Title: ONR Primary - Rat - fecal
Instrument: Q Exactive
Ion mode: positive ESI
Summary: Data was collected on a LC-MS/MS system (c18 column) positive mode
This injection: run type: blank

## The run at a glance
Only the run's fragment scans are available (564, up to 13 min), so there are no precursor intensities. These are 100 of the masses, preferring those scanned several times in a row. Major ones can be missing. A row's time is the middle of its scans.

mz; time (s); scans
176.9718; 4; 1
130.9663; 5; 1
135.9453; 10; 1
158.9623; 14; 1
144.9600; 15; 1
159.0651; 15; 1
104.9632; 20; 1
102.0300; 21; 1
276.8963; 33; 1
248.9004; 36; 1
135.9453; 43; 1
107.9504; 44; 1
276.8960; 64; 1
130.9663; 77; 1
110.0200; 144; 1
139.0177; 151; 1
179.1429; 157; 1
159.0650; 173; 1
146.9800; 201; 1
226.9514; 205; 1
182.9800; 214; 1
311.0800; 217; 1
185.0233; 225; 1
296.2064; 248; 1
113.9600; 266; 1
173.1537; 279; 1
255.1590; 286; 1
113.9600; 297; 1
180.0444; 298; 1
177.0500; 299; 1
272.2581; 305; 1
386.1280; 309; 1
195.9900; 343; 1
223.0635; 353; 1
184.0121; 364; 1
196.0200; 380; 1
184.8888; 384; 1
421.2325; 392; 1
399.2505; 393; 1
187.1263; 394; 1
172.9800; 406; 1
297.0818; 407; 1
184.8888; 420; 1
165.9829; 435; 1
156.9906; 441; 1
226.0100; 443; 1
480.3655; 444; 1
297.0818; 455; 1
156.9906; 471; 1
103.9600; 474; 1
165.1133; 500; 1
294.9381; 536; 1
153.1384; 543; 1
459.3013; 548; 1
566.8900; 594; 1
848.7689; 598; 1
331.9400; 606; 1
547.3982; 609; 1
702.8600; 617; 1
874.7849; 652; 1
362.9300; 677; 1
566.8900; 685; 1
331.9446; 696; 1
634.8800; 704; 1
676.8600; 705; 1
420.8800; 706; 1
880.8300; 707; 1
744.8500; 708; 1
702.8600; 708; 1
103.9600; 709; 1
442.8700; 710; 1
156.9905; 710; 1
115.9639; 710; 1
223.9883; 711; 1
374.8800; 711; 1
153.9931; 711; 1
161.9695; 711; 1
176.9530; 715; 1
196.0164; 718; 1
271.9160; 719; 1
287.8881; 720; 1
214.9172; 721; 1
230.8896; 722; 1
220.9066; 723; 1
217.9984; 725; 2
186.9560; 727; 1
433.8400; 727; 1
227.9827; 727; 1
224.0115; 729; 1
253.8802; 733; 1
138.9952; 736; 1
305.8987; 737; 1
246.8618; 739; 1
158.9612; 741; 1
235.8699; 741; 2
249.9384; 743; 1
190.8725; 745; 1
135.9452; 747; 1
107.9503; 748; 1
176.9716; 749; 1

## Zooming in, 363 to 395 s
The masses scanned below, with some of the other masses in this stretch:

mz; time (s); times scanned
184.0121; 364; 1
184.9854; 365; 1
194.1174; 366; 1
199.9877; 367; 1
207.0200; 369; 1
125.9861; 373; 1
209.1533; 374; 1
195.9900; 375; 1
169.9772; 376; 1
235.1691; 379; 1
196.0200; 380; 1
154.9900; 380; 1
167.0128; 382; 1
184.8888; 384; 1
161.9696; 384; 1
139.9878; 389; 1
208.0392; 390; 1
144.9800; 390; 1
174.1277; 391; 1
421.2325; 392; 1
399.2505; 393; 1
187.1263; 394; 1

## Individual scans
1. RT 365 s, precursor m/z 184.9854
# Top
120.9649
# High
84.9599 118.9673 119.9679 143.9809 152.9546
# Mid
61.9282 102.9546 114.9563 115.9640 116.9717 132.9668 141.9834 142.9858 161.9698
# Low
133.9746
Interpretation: Likely inorganic or metal-containing ion. (p = 0.80)

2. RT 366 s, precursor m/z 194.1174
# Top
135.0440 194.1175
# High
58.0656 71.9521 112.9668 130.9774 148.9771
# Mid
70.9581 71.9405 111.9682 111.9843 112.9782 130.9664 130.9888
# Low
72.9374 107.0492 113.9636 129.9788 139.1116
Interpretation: Mass differences fit C3H9N to 135.0440. C11H16NO2+; most likely C11H16NO2 as [M]+. No structure assigned.

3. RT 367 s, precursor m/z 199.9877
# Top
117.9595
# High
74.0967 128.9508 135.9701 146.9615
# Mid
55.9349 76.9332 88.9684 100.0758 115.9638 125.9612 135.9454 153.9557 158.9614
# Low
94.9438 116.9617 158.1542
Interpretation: Likely inorganic or metal-containing ion. (p = 0.80)

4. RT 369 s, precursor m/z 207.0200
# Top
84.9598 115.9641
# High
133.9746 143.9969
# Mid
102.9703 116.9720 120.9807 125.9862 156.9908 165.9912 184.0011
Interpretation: Likely inorganic or metal-containing ion. (p = 0.80)

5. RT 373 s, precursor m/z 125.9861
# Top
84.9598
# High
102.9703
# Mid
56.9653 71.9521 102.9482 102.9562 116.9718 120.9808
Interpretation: Likely inorganic or metal-containing ion. (p = 0.80)

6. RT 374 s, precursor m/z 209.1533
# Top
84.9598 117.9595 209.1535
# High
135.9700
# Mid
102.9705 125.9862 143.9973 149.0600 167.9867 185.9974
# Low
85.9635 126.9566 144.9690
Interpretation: Composition C13H21O2+; not identified further. This scan alone may not settle the call. Much of the strong signal is not assigned to this ion.

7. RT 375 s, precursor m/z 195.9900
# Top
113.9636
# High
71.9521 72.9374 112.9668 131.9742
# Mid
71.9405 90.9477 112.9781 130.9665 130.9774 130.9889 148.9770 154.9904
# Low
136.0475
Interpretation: Likely inorganic or metal-containing ion. (p = 0.80)

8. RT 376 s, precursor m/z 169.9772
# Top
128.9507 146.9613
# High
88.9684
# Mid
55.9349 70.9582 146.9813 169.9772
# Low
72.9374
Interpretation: Likely inorganic or metal-containing ion. (p = 0.80)

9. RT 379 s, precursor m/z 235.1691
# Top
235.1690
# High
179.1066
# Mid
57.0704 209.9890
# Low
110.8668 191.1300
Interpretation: Mass differences fit C4H8 to 179.1066. Assigned ions: 179.1066 C11H15O2+, 57.0704 C4H9+. C15H23O2+; most likely C15H22O2 as [M+H]+. No structure assigned. (p = 0.87).
Possible structures for C15H22O2 [M+H]+ (probability): 0.37 3,5-Ditert-butyl-4-hydroxybenzaldehyde, CC(C)(C)c1cc(C=O)cc(C(C)(C)C)c1O | 0.09 3,5-Di-tert-butylsalicylaldehyde, CC(C)(C)c1cc(C=O)c(O)c(C(C)(C)C)c1 | 0.03 butan-2-yl 4-tert-butylbenzoate, CCC(C)OC(=O)c1ccc(C(C)(C)C)cc1 | 0.51 not listed

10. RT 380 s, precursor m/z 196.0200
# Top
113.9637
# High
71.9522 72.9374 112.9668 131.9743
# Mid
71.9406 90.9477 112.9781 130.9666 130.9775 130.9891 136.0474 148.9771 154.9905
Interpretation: Likely inorganic or metal-containing ion. (p = 0.80)

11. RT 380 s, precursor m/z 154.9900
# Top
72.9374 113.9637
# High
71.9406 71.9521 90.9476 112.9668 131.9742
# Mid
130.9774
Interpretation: Likely inorganic or metal-containing ion. (p = 0.80)

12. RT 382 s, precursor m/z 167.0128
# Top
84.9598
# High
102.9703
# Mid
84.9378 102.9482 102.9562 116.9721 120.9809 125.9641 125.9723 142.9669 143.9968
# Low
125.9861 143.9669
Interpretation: Likely inorganic or metal-containing ion. (p = 0.80)

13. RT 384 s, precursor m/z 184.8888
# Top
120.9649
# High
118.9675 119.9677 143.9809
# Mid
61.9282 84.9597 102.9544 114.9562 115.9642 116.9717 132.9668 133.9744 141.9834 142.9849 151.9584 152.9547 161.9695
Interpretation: Likely inorganic or metal-containing ion. (p = 0.80)

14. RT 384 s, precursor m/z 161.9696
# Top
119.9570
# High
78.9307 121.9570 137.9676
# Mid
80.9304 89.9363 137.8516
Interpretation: Likely inorganic or metal-containing ion. (p = 0.80)

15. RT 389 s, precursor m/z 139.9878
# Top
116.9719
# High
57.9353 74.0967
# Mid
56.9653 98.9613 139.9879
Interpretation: Likely inorganic or metal-containing ion. This scan alone may not settle the call. (p = 0.78)

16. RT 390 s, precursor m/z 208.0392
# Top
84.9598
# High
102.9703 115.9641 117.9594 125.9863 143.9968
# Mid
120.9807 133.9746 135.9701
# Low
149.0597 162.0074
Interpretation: Reads as calcium adduct ion (CaC7H10N3O2+). (p = 0.80)

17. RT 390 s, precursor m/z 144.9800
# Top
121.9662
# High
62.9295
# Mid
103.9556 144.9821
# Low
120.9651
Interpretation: Likely inorganic or metal-containing ion. (p = 0.80)

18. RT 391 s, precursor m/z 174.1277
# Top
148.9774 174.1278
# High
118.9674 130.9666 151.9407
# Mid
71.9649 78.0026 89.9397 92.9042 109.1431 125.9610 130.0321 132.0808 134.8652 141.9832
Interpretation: Likely inorganic or metal-containing ion. (p = 0.80)

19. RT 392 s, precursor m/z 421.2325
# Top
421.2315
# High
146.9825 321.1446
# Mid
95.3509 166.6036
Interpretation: Assigned ions: 321.1446 C12H27NaO6P+, 146.9825 C2H5NaO4P+. Likely Tri(butoxyethyl)phosphate, CCCCOCCOP(=O)(OCCOCCCC)OCCOCCCC or a close isomer (C18H39O7P, [M+Na]+). (p = 0.84). Class: Organic phosphoric acids and derivatives.
Possible structures for C18H39O7P [M+Na]+ (probability): 0.25 Tri(butoxyethyl)phosphate, CCCCOCCOP(=O)(OCCOCCCC)OCCOCCCC | 0.75 not listed

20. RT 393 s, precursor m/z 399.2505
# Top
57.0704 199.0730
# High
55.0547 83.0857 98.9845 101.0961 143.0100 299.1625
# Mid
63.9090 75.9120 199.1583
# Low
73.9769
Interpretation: Comes out with scan 19, and together they fit one molecule, C18H39O7P, as [M+Na]+ there and [M+H]+ here. Fragments: 299.1625 C12H28O6P+, 199.0730 C6H16O5P+, 101.0961 C6H13O+, 83.0857 C6H11+, 57.0704 C4H9+, 55.0547 C4H7+. [M+H]+ of C18H39O7P: Tri(butoxyethyl)phosphate, CCCCOCCOP(=O)(OCCOCCCC)OCCOCCCC. (p = 0.97). Class: Organic phosphoric acids and derivatives.
Possible structures for C18H39O7P [M+H]+ (probability): 0.97 Tri(butoxyethyl)phosphate, CCCCOCCOP(=O)(OCCOCCCC)OCCOCCCC | 0.03 not listed

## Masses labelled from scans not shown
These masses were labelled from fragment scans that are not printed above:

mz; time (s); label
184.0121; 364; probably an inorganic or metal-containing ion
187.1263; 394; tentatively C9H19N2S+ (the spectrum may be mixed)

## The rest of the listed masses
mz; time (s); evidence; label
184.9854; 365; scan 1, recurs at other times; probably an inorganic or metal-containing ion (perhaps background, or a peak's tail)
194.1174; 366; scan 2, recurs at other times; probably C11H16NO2 [M]+ (perhaps background, or a peak's tail)
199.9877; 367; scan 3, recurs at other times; probably an inorganic or metal-containing ion (perhaps background, or a peak's tail)
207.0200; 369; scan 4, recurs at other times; probably an inorganic or metal-containing ion (perhaps background, or a peak's tail)
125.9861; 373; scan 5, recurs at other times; probably an inorganic or metal-containing ion (perhaps background, or a peak's tail)
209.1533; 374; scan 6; probably C13H21O2+ (the spectrum may be mixed)
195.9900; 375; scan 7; probably an inorganic or metal-containing ion
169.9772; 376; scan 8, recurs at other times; probably an inorganic or metal-containing ion (perhaps background, or a peak's tail)
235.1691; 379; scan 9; probably C15H22O2 [M+H]+
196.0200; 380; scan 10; probably an inorganic or metal-containing ion
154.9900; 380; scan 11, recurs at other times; probably an inorganic or metal-containing ion (perhaps background, or a peak's tail)
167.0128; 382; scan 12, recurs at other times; probably an inorganic or metal-containing ion (perhaps background, or a peak's tail)
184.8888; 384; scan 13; probably an inorganic or metal-containing ion
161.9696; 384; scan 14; probably an inorganic or metal-containing ion
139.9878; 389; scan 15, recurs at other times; probably an inorganic or metal-containing ion (perhaps background, or a peak's tail)
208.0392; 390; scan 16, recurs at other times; probably a calcium adduct ion (perhaps background, or a peak's tail)
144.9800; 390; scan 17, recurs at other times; probably an inorganic or metal-containing ion (perhaps background, or a peak's tail)
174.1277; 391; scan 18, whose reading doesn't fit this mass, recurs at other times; unknown (perhaps background, or a peak's tail)
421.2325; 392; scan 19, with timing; probably [M+Na]+ of the molecule that gives 399.2505 (Tri(butoxyethyl)phosphate), usually a lab contaminant
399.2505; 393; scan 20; Tri(butoxyethyl)phosphate, C18H39O7P [M+H]+, usually a lab contaminant

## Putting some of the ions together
- At 393 s, 2 masses probably come from one molecule, Tri(butoxyethyl)phosphate (C18H39O7P), usually a lab contaminant: 399.2505 [M+H]+ and 421.2325 [M+Na]+.